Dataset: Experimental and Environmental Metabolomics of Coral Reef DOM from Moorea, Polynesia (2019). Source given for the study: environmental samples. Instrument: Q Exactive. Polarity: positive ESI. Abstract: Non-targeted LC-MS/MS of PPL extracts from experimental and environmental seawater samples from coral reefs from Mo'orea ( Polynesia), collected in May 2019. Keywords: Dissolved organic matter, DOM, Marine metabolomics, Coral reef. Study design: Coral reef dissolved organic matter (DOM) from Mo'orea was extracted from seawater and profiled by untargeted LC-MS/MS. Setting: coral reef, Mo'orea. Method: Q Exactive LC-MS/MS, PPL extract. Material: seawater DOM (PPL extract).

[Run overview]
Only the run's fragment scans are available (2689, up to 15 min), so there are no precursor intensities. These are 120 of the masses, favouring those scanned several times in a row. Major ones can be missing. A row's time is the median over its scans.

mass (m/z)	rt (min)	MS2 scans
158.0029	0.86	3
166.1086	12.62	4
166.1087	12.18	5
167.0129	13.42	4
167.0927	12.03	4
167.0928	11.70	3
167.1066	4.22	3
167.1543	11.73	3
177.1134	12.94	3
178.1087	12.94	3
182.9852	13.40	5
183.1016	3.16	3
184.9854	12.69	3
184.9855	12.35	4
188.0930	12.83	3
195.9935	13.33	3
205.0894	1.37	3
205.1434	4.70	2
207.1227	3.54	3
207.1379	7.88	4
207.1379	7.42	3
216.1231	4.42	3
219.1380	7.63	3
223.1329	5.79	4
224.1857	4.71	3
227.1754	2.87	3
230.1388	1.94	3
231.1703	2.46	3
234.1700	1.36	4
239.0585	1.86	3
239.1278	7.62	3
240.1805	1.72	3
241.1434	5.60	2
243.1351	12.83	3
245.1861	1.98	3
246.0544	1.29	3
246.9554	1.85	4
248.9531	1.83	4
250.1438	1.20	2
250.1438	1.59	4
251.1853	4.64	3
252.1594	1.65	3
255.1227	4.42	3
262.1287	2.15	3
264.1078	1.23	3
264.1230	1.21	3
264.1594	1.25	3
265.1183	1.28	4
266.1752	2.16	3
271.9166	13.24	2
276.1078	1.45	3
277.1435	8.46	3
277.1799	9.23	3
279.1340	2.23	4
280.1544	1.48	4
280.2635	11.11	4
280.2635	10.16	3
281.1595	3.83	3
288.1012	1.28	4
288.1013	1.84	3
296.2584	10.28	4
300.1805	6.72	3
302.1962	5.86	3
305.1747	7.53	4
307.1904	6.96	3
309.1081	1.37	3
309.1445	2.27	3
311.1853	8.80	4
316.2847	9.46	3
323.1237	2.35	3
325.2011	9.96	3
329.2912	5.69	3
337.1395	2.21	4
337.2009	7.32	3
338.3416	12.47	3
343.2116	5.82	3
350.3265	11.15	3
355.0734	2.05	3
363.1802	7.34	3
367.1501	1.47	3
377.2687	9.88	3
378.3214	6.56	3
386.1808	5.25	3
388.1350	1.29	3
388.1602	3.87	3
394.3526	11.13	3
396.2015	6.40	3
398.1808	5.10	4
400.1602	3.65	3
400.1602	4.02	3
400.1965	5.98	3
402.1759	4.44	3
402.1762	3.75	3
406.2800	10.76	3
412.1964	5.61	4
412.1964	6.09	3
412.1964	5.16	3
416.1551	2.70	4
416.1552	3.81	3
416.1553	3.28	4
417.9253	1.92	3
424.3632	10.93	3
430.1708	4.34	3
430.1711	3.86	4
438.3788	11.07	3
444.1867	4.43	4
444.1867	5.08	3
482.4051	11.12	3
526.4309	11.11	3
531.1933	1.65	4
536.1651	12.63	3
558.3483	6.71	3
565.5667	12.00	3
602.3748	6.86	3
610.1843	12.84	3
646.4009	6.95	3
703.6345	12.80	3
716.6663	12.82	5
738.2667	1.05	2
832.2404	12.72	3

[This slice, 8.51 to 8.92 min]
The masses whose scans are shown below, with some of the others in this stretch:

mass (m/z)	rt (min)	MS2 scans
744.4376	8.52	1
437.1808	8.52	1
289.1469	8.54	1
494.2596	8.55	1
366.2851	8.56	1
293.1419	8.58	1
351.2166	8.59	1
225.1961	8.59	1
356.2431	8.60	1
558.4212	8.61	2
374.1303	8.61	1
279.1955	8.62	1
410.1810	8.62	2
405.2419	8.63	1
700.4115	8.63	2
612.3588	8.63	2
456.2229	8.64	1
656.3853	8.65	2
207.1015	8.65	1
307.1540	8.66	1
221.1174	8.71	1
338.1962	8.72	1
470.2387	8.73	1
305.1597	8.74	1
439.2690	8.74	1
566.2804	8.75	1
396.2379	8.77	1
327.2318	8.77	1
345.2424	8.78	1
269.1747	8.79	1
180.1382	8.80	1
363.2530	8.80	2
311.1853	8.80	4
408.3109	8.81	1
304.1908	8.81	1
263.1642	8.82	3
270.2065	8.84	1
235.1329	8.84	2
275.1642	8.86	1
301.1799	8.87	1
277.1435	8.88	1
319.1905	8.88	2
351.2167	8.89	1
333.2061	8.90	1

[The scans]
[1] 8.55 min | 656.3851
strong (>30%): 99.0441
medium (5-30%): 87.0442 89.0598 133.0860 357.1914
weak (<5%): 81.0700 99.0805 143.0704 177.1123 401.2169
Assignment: Likely formula C30H54O14 ([M+NH4]+, ion C30H58NO14+). Estimated probability 0.99. Likely class: Carboxylic acids and derivatives.
Assigned peaks: 87.0442 C4H7O2+ | 89.0598 C4H9O2+ | 99.0441 C5H7O2+ | 99.0805 C6H11O+ | 133.0860 C6H13O3+ | 357.1914 C18H29O7+

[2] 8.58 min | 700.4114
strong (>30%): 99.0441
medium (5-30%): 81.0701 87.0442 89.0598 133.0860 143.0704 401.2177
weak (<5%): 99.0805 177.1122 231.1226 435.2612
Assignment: Likely formula C32H58O15 ([M+NH4]+, ion C32H62NO15+). Estimated probability 0.99. Likely class: Carboxylic acids and derivatives.
Assigned peaks: 81.0701 C6H9+ | 87.0442 C4H7O2+ | 89.0598 C4H9O2+ | 99.0441 C5H7O2+ | 99.0805 C6H11O+ | 133.0860 C6H13O3+ | 143.0704 C7H11O3+ | 177.1122 C8H17O4+

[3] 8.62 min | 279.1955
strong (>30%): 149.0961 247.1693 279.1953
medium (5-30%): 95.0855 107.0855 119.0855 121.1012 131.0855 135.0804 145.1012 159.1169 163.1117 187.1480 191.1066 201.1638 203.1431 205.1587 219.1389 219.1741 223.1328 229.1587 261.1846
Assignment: The ion is C17H27O3+. Estimated probability 1.00.
Assigned peaks: 95.0855 C7H11+ (loss of C10H16O3) | 107.0855 C8H11+ (loss of C9H16O3) | 119.0855 C9H11+ (loss of C8H16O3) | 131.0855 C10H11+ (loss of C7H16O3) | 135.0804 C9H11O+ (loss of C8H16O2) | 145.1012 C11H13+ (loss of C6H14O3) | 149.0961 C10H13O+ (loss of C7H14O2) | 159.1169 C12H15+ (loss of C5H12O3) | 163.1117 C11H15O+ (loss of C6H12O2) | 187.1480 C14H19+ (loss of C3H8O3) | 191.1066 C12H15O2+ (loss of C5H12O) | 201.1638 C15H21+ (loss of C2H6O3) | 203.1431 C14H19O+ (loss of C3H8O2) | 205.1587 C14H21O+ (loss of C3H6O2) | 219.1389 C14H19O2+ (loss of C3H8O) | 219.1741 C15H23O+ (loss of C2H4O2) | 223.1328 C13H19O3+ (loss of C4H8) | 229.1587 C16H21O+ | 247.1693 C16H23O2+ (loss of CH4O) | 261.1846 C17H25O2+ (loss of H2O) | 279.1953 precursor

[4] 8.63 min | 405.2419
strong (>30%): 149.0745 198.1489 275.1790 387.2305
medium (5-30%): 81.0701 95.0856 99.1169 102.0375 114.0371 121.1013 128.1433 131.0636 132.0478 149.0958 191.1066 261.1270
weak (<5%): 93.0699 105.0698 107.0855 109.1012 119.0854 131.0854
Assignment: Likely formula C19H36N2O5S ([M+H]+, ion C19H37N2O5S+). Estimated probability 0.98. Likely class: Fatty Acyls.
Assigned peaks: 81.0701 C6H9+ | 93.0699 C7H9+ | 95.0856 C7H11+ | 99.1169 C7H15+ | 102.0375 C4H8NS+ | 107.0855 C8H11+ | 109.1012 C8H13+ | 114.0371 C5H8NS+ | 119.0854 C9H11+ | 128.1433 C8H18N+ | 131.0636 C5H11N2S+ | 131.0854 C10H11+ | 132.0478 C5H10NOS+ | 149.0745 C5H13N2OS+ | 149.0958 C10H13O+ | 191.1066 C12H15O2+ | 198.1489 C11H20NO2+ | 261.1270 C11H21N2O3S+ (loss of C8H16O2) | 275.1790 C13H27N2O2S+ (loss of C6H10O3) | 387.2305 C19H35N2O4S+ (loss of H2O)
Candidates for C19H36N2O5S [M+H]+, with the chance of each: 0.05 CCCC(CCC)C(=O)SCCNC(=O)CCNC(=O)C(O)C(C)(C)CO (in silico) | 0.04 CCCCCCCC(=O)N(CCC(=O)NCCS)C(=O)C(O)C(C)(C)CO | 0.03 CCCCCCCC(=O)SCCNC(=O)CCNC(=O)C(O)C(C)(C)CO (in silico) | 0.88 something else

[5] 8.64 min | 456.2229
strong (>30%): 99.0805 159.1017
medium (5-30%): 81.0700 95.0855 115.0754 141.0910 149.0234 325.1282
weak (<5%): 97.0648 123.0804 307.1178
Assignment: Likely formula C22H30O9 ([M+NH4]+, ion C22H34NO9+). Estimated probability 0.98.
Assigned peaks: 81.0700 C6H9+ | 95.0855 C7H11+ | 99.0805 C6H11O+ | 115.0754 C6H11O2+ | 123.0804 C8H11O+ | 141.0910 C8H13O2+ | 149.0234 C8H5O3+ | 159.1017 C8H15O3+ | 325.1282 C16H21O7+ (loss of C6H13NO2)

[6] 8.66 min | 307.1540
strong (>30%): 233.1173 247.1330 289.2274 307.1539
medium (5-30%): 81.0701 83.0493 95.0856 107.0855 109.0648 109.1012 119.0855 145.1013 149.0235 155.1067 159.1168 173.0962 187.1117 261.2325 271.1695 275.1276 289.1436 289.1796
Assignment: The ion is C17H23O5+. Estimated probability 0.98.
Assigned peaks: 81.0701 C6H9+ | 83.0493 C5H7O+ | 95.0856 C7H11+ | 107.0855 C8H11+ | 109.0648 C7H9O+ (loss of C10H14O4) | 109.1012 C8H13+ (loss of C9H10O5) | 119.0855 C9H11+ (loss of C8H12O5) | 145.1013 C11H13+ (loss of C6H10O5) | 149.0235 C8H5O3+ (loss of C9H18O2) | 155.1067 C9H15O2+ (loss of C8H8O3) | 159.1168 C12H15+ (loss of C5H8O5) | 173.0962 C12H13O+ (loss of C5H10O4) | 187.1117 C13H15O+ (loss of C4H8O4) | 233.1173 C14H17O3+ (loss of C3H6O2) | 247.1330 C15H19O3+ (loss of C2H4O2) | 275.1276 C16H19O4+ (loss of CH4O) | 289.1436 C17H21O4+ (loss of H2O) | 307.1539 precursor

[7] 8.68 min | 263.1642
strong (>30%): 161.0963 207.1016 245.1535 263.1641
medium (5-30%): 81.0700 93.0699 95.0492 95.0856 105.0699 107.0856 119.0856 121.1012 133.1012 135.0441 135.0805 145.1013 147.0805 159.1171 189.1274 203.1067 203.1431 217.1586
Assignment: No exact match. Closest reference: artemisinin, CC1CCC2C(C)C(=O)OC3OC4(C)CCC1C32OO4 ([M+H-H2O]+ 265.1434), shifted by -1.9793 (+CH2 -O). That gives C16H23O3+. The formula is firmer than the structure.
Assigned peaks: 81.0700 C6H9+ (loss of C10H14O3) | 93.0699 C7H9+ (loss of C9H14O3) | 95.0492 C6H7O+ (loss of C10H16O2) | 95.0856 C7H11+ (loss of C9H12O3) | 105.0699 C8H9+ (loss of C8H14O3) | 107.0856 C8H11+ (loss of C8H12O3) | 119.0856 C9H11+ (loss of C7H12O3) | 133.1012 C10H13+ (loss of C6H10O3) | 135.0805 C9H11O+ (loss of C7H12O2) | 145.1013 C11H13+ (loss of C5H10O3) | 147.0805 C10H11O+ (loss of C6H12O2) | 159.1171 C12H15+ (loss of C4H8O3) | 161.0963 C11H13O+ (loss of C5H10O2) | 189.1274 C13H17O+ (loss of C3H6O2) | 203.1431 C14H19O+ (loss of C2H4O2) | 207.1016 C12H15O3+ (loss of C4H8) | 217.1586 C15H21O+ (loss of CH2O2) | 245.1535 C16H21O2+ (loss of H2O) | 263.1641 precursor

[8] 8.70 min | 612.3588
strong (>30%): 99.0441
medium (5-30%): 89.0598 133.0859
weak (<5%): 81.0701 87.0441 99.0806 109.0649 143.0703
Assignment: Likely formula C28H50O13 ([M+NH4]+, ion C28H54NO13+). Estimated probability 0.97. Likely class: Carboxylic acids and derivatives.
Assigned peaks: 89.0598 C4H9O2+ | 99.0441 C5H7O2+ | 133.0859 C6H13O3+

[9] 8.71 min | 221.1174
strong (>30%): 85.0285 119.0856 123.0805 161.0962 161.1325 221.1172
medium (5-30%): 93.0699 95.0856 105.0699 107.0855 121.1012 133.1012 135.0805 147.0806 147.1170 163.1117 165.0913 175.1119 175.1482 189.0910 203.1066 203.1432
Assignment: The ion is C13H17O3+. Estimated probability 0.99.
Assigned peaks: 85.0285 C4H5O2+ (loss of C9H12O) | 93.0699 C7H9+ (loss of C6H8O3) | 95.0856 C7H11+ (loss of C6H6O3) | 105.0699 C8H9+ (loss of C5H8O3) | 107.0855 C8H11+ (loss of C5H6O3) | 119.0856 C9H11+ (loss of C4H6O3) | 123.0805 C8H11O+ (loss of C5H6O2) | 133.1012 C10H13+ (loss of C3H4O3) | 135.0805 C9H11O+ (loss of C4H6O2) | 147.0806 C10H11O+ (loss of C3H6O2) | 147.1170 C11H15+ (loss of C2H2O3) | 161.0962 C11H13O+ (loss of C2H4O2) | 163.1117 C11H15O+ (loss of C2H2O2) | 165.0913 C10H13O2+ (loss of C3H4O) | 175.1119 C12H15O+ (loss of CH2O2) | 189.0910 C12H13O2+ (loss of CH4O) | 203.1066 C13H15O2+ (loss of H2O) | 221.1172 precursor

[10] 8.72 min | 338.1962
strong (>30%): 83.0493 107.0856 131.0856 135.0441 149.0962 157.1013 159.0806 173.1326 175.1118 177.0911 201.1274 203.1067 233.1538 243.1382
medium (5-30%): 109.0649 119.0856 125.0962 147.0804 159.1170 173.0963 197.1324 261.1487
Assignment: The ion is C18H28NO5+. Estimated probability 0.99.
Assigned peaks: 83.0493 C5H7O+ | 107.0856 C8H11+ | 109.0649 C7H9O+ | 119.0856 C9H11+ | 125.0962 C8H13O+ | 131.0856 C10H11+ | 135.0441 C8H7O2+ | 147.0804 C10H11O+ (loss of C8H17NO4) | 149.0962 C10H13O+ (loss of C8H15NO4) | 157.1013 C12H13+ (loss of C6H15NO5) | 159.0806 C11H11O+ (loss of C7H17NO4) | 159.1170 C12H15+ (loss of C6H13NO5) | 173.0963 C12H13O+ (loss of C6H15NO4) | 173.1326 C13H17+ (loss of C5H11NO5) | 175.1118 C12H15O+ (loss of C6H13NO4) | 177.0911 C11H13O2+ (loss of C7H15NO3) | 197.1324 C15H17+ | 201.1274 C14H17O+ (loss of C4H11NO4) | 203.1067 C13H15O2+ (loss of C5H13NO3) | 233.1538 C15H21O2+ (loss of C3H7NO3) | 243.1382 C16H19O2+ | 261.1487 C16H21O3+ (loss of C2H7NO2)

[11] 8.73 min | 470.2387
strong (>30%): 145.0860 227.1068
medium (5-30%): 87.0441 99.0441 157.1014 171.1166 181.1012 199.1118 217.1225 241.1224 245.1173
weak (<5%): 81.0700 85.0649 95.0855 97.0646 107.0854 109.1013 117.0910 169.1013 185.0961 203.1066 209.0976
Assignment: Likely formula C23H32O9 ([M+NH4]+, ion C23H36NO9+). Estimated probability 0.96.
Assigned peaks: 87.0441 C4H7O2+ | 99.0441 C5H7O2+ | 145.0860 C7H13O3+ | 157.1014 C12H13+ | 171.1166 C13H15+ | 181.1012 C14H13+ | 199.1118 C14H15O+ | 217.1225 C14H17O2+ | 227.1068 C15H15O2+ | 241.1224 C16H17O2+ | 245.1173 C15H17O3+

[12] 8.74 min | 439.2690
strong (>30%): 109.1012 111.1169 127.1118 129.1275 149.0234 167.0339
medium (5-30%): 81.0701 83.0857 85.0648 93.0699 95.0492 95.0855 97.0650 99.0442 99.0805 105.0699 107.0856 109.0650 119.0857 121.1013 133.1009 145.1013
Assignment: Likely formula C24H38O7 ([M+H]+, ion C24H39O7+). Estimated probability 0.96.
Assigned peaks: 81.0701 C6H9+ | 83.0857 C6H11+ | 85.0648 C5H9O+ | 93.0699 C7H9+ | 95.0492 C6H7O+ | 95.0855 C7H11+ | 97.0650 C6H9O+ | 99.0442 C5H7O2+ | 99.0805 C6H11O+ | 105.0699 C8H9+ | 107.0856 C8H11+ | 109.0650 C7H9O+ | 109.1012 C8H13+ | 111.1169 C8H15+ | 119.0857 C9H11+ | 127.1118 C8H15O+ | 129.1275 C8H17O+ | 133.1009 C10H13+ | 145.1013 C11H13+ | 149.0234 C8H5O3+ | 167.0339 C8H7O4+

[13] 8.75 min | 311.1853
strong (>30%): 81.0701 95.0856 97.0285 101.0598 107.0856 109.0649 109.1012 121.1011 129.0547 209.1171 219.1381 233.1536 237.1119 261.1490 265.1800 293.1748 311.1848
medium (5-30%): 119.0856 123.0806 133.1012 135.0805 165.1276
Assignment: The ion is C17H27O5+. Estimated probability 0.96.
Assigned peaks: 81.0701 C6H9+ | 95.0856 C7H11+ | 97.0285 C5H5O2+ | 101.0598 C5H9O2+ | 107.0856 C8H11+ | 109.0649 C7H9O+ | 109.1012 C8H13+ | 119.0856 C9H11+ (loss of C8H16O5) | 123.0806 C8H11O+ (loss of C9H16O4) | 129.0547 C6H9O3+ (loss of C11H18O2) | 133.1012 C10H13+ (loss of C7H14O5) | 135.0805 C9H11O+ (loss of C8H16O4) | 165.1276 C11H17O+ (loss of C6H10O4) | 209.1171 C12H17O3+ (loss of C5H10O2) | 219.1381 C14H19O2+ (loss of C3H8O3) | 233.1536 C15H21O2+ (loss of C2H6O3) | 237.1119 C13H17O4+ (loss of C4H10O) | 261.1490 C16H21O3+ | 265.1800 C16H25O3+ (loss of CH2O2) | 293.1748 C17H25O4+ (loss of H2O) | 311.1848 precursor

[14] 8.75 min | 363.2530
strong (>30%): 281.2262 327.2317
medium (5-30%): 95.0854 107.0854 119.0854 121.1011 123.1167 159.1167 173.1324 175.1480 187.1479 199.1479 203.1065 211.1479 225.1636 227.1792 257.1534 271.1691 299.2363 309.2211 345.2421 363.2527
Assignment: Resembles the [M+H-H2O]+ spectrum of aphidicolin (CC1(CO)C(O)CCC2(C)C1CCC1CC3CC12CCC3(O)CO, m/z 321.2424); the precursor differs by +C2H2O. That gives C22H35O4+. The scaffold is a hypothesis.
Assigned peaks: 95.0854 C7H11+ | 107.0854 C8H11+ | 119.0854 C9H11+ | 123.1167 C9H15+ | 159.1167 C12H15+ | 173.1324 C13H17+ (loss of C9H18O4) | 175.1480 C13H19+ (loss of C9H16O4) | 187.1479 C14H19+ (loss of C8H16O4) | 199.1479 C15H19+ (loss of C7H16O4) | 227.1792 C17H23+ (loss of C5H12O4) | 299.2363 C21H31O+ (loss of CH2O2 + H2O) | 309.2211 C22H29O+ (loss of 3 H2O) | 327.2317 C22H31O2+ (loss of 2 H2O) | 345.2421 C22H33O3+ (loss of H2O) | 363.2527 precursor

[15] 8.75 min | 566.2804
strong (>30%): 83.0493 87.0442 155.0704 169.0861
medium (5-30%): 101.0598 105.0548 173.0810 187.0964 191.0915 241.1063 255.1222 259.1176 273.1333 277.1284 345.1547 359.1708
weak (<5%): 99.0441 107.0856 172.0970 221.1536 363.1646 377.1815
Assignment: Likely formula C25H40O13 ([M+NH4]+, ion C25H44NO13+). Estimated probability 0.99.
Assigned peaks: 83.0493 C5H7O+ | 87.0442 C4H7O2+ | 101.0598 C5H9O2+ | 105.0548 C4H9O3+ | 155.0704 C8H11O3+ | 169.0861 C9H13O3+ | 172.0970 C8H14NO3+ | 173.0810 C8H13O4+ | 187.0964 C9H15O4+ | 191.0915 C8H15O5+ | 221.1536 C14H21O2+ | 241.1063 C12H17O5+ | 255.1222 C13H19O5+ | 259.1176 C12H19O6+ | 273.1333 C13H21O6+ | 277.1284 C12H21O7+ | 345.1547 C16H25O8+ | 359.1708 C17H27O8+

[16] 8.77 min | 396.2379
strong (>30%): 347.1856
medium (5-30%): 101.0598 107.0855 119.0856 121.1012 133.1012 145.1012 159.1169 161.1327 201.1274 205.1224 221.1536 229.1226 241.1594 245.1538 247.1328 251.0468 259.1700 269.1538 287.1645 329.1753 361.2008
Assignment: Likely formula C21H30O6 ([M+NH4]+, ion C21H34NO6+). Estimated probability 0.96.
Assigned peaks: 101.0598 C5H9O2+ | 107.0855 C8H11+ | 119.0856 C9H11+ | 133.1012 C10H13+ | 145.1012 C11H13+ | 159.1169 C12H15+ | 161.1327 C12H17+ | 201.1274 C14H17O+ (loss of C7H17NO5) | 205.1224 C13H17O2+ (loss of C8H17NO4) | 221.1536 C14H21O2+ (loss of C7H13NO4) | 245.1538 C16H21O2+ (loss of C5H13NO4) | 247.1328 C15H19O3+ (loss of C6H15NO3) | 259.1700 C17H23O2+ (loss of C4H11NO4) | 269.1538 C18H21O2+ | 287.1645 C18H23O3+ | 329.1753 C20H25O4+ | 347.1856 C20H27O5+ | 361.2008 C21H29O5+ (loss of H2O + NH3)

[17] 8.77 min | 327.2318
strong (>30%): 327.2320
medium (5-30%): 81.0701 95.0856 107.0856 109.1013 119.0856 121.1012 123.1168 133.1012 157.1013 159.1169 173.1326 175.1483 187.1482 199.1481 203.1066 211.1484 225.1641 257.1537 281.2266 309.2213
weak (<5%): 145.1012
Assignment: The ion is C22H31O2+. Estimated probability 0.99.
Assigned peaks: 81.0701 C6H9+ | 95.0856 C7H11+ | 107.0856 C8H11+ | 109.1013 C8H13+ | 119.0856 C9H11+ | 123.1168 C9H15+ | 133.1012 C10H13+ (loss of C12H18O2) | 145.1012 C11H13+ (loss of C11H18O2) | 157.1013 C12H13+ (loss of C10H18O2) | 159.1169 C12H15+ (loss of C10H16O2) | 173.1326 C13H17+ (loss of C9H14O2) | 175.1483 C13H19+ (loss of C9H12O2) | 187.1482 C14H19+ (loss of C8H12O2) | 199.1481 C15H19+ (loss of C7H12O2) | 203.1066 C13H15O2+ (loss of C9H16) | 211.1484 C16H19+ (loss of C6H12O2) | 225.1641 C17H21+ (loss of C5H10O2) | 257.1537 C17H21O2+ (loss of C5H10) | 281.2266 C21H29+ (loss of CH2O2) | 309.2213 C22H29O+ (loss of H2O) | 327.2320 precursor

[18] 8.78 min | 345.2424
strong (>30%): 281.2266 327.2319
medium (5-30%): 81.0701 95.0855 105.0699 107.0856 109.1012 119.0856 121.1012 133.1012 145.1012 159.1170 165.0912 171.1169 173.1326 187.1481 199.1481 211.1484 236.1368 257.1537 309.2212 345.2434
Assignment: The ion is C22H33O3+. Estimated probability 0.99.
Assigned peaks: 81.0701 C6H9+ | 95.0855 C7H11+ | 105.0699 C8H9+ | 107.0856 C8H11+ | 109.1012 C8H13+ | 119.0856 C9H11+ | 133.1012 C10H13+ | 145.1012 C11H13+ | 159.1170 C12H15+ (loss of C10H18O3) | 165.0912 C10H13O2+ (loss of C12H20O) | 171.1169 C13H15+ (loss of C9H18O3) | 173.1326 C13H17+ (loss of C9H16O3) | 187.1481 C14H19+ (loss of C8H14O3) | 199.1481 C15H19+ (loss of C7H14O3) | 211.1484 C16H19+ (loss of C6H14O3) | 257.1537 C17H21O2+ (loss of C5H12O) | 281.2266 C21H29+ (loss of CH2O2 + H2O) | 309.2212 C22H29O+ (loss of 2 H2O) | 327.2319 C22H31O2+ (loss of H2O) | 345.2434 precursor

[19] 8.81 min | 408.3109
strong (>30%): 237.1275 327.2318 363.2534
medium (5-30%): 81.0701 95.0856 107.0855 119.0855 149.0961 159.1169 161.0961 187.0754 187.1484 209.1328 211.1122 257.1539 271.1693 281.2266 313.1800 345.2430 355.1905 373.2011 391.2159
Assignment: Likely formula C24H38O4 ([M+NH4]+, ion C24H42NO4+). Estimated probability 0.91.
Assigned peaks: 81.0701 C6H9+ | 95.0856 C7H11+ | 107.0855 C8H11+ | 119.0855 C9H11+ | 149.0961 C10H13O+ | 159.1169 C12H15+ | 161.0961 C11H13O+ | 187.0754 C12H11O2+ | 187.1484 C14H19+ | 209.1328 C16H17+ | 211.1122 C15H15O+ | 281.2266 C21H29+ | 327.2318 C22H31O2+ | 345.2430 C22H33O3+ | 363.2534 C22H35O4+ (loss of C2H7N)

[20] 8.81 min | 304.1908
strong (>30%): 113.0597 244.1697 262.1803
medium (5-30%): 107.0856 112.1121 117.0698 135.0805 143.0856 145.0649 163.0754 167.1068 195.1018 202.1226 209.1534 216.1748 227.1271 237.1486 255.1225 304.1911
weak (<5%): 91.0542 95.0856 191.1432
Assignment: The ion is C18H26NO3+. Estimated probability 0.99.
Assigned peaks: 91.0542 C7H7+ | 95.0856 C7H11+ | 107.0856 C8H11+ (loss of C10H15NO3) | 112.1121 C7H14N+ (loss of C11H12O3) | 113.0597 C6H9O2+ (loss of C12H17NO) | 117.0698 C9H9+ (loss of C9H17NO3) | 135.0805 C9H11O+ (loss of C9H15NO2) | 143.0856 C11H11+ (loss of C7H15NO3) | 145.0649 C10H9O+ (loss of C8H17NO2) | 163.0754 C10H11O2+ (loss of C8H15NO) | 167.1068 C10H15O2+ (loss of C8H11NO) | 191.1432 C13H19O+ (loss of C5H7NO2) | 195.1018 C11H15O3+ (loss of C7H11N) | 202.1226 C13H16NO+ (loss of C5H10O2) | 209.1534 C13H21O2+ (loss of C5H5NO) | 216.1748 C15H22N+ (loss of C3H4O3) | 237.1486 C14H21O3+ (loss of C4H5N) | 244.1697 C16H22NO+ (loss of C2H4O2) | 262.1803 C16H24NO2+ (loss of C2H2O) | 304.1911 precursor

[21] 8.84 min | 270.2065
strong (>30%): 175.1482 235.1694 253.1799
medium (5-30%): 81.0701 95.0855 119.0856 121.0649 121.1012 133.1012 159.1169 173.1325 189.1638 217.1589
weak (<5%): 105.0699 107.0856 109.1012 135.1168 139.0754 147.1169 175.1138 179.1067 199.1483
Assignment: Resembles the [M+NH4]+ spectrum of Oxandrolone (CC12COC(=O)CC1CCC1C2CCC2(C)C1CCC2(C)O, m/z 324.2533); the precursor differs by -C4H6. Ion C15H28NO3+, neutral C15H24O3. The link is tentative.
Assigned peaks: 81.0701 C6H9+ (loss of C9H19NO3) | 95.0855 C7H11+ (loss of C8H17NO3) | 105.0699 C8H9+ | 107.0856 C8H11+ (loss of C7H17NO3) | 109.1012 C8H13+ (loss of C7H15NO3) | 119.0856 C9H11+ | 133.1012 C10H13+ | 135.1168 C10H15+ (loss of C5H13NO3) | 139.0754 C8H11O2+ (loss of C7H17NO) | 159.1169 C12H15+ | 175.1482 C13H19+ | 199.1483 C15H19+ | 217.1589 C15H21O+ (loss of 2 H2O + NH3) | 235.1694 C15H23O2+ (loss of H2O + NH3) | 253.1799 C15H25O3+ (loss of NH3)

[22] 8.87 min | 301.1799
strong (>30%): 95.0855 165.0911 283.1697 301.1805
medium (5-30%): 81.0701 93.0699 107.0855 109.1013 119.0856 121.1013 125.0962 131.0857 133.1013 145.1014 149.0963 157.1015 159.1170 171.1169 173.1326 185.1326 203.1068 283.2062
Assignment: The ion is C19H25O3+. Estimated probability 0.96.
Assigned peaks: 81.0701 C6H9+ | 93.0699 C7H9+ | 95.0855 C7H11+ | 107.0855 C8H11+ (loss of C11H14O3) | 109.1013 C8H13+ (loss of C11H12O3) | 119.0856 C9H11+ (loss of C10H14O3) | 125.0962 C8H13O+ (loss of C11H12O2) | 131.0857 C10H11+ (loss of C9H14O3) | 133.1013 C10H13+ (loss of C9H12O3) | 145.1014 C11H13+ (loss of C8H12O3) | 149.0963 C10H13O+ (loss of C9H12O2) | 157.1015 C12H13+ (loss of C7H12O3) | 159.1170 C12H15+ (loss of C7H10O3) | 165.0911 C10H13O2+ (loss of C9H12O) | 171.1169 C13H15+ (loss of C6H10O3) | 173.1326 C13H17+ (loss of C6H8O3) | 185.1326 C14H17+ (loss of C5H8O3) | 203.1068 C13H15O2+ (loss of C6H10O) | 283.1697 C19H23O2+ (loss of H2O) | 301.1805 precursor

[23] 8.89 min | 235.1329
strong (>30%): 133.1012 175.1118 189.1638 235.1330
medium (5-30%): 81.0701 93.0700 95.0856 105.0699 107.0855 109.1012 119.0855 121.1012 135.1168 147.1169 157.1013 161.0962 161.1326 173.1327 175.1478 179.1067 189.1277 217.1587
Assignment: The ion is C14H19O3+. Estimated probability 1.00.
Assigned peaks: 81.0701 C6H9+ (loss of C8H10O3) | 93.0700 C7H9+ (loss of C7H10O3) | 95.0856 C7H11+ (loss of C7H8O3) | 105.0699 C8H9+ (loss of C6H10O3) | 107.0855 C8H11+ (loss of C6H8O3) | 109.1012 C8H13+ (loss of C6H6O3) | 119.0855 C9H11+ (loss of C5H8O3) | 133.1012 C10H13+ (loss of C4H6O3) | 135.1168 C10H15+ (loss of C4H4O3) | 147.1169 C11H15+ (loss of C3H4O3) | 157.1013 C12H13+ (loss of C2H6O3) | 161.0962 C11H13O+ (loss of C3H6O2) | 161.1326 C12H17+ (loss of C2H2O3) | 173.1327 C13H17+ (loss of CH2O3) | 175.1118 C12H15O+ (loss of C2H4O2) | 179.1067 C11H15O2+ (loss of C3H4O) | 189.1277 C13H17O+ (loss of CH2O2) | 235.1330 precursor

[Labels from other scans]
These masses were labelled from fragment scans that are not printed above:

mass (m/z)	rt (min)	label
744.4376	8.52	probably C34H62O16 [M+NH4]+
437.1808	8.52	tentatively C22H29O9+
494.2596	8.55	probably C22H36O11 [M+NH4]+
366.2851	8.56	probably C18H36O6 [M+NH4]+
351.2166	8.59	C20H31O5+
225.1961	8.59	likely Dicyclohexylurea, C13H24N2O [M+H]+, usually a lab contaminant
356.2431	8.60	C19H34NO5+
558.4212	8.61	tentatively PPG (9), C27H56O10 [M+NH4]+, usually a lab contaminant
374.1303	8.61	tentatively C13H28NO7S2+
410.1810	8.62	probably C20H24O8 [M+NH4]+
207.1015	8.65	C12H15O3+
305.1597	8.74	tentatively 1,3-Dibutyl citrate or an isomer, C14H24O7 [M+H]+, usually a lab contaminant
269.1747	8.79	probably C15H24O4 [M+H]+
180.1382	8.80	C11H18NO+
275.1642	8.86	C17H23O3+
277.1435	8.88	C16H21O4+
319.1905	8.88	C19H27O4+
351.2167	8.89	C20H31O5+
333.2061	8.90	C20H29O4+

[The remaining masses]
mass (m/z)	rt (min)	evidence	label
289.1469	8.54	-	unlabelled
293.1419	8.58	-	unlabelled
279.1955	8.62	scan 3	C17H27O3+
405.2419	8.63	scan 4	probably C19H36N2O5S [M+H]+
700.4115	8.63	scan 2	probably C32H58O15 [M+NH4]+
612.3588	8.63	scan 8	probably C28H50O13 [M+NH4]+
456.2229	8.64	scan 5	probably C22H30O9 [M+NH4]+
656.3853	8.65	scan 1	probably C30H54O14 [M+NH4]+
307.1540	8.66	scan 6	C17H23O5+
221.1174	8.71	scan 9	C13H17O3+
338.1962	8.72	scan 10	C18H28NO5+
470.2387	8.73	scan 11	probably C23H32O9 [M+NH4]+
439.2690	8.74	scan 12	probably C24H38O7 [M+H]+
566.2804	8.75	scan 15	probably C25H40O13 [M+NH4]+
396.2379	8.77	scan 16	probably C21H30O6 [M+NH4]+
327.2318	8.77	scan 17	C22H31O2+
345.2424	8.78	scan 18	C22H33O3+
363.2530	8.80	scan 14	C22H35O4+
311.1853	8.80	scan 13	C17H27O5+
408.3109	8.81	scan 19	probably C24H38O4 [M+NH4]+
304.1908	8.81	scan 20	C18H26NO3+
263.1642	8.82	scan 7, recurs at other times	C16H23O3+ (perhaps background, or a peak's tail)
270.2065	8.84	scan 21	probably C15H24O3 [M+NH4]+
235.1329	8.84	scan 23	C14H19O3+
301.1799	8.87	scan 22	C19H25O3+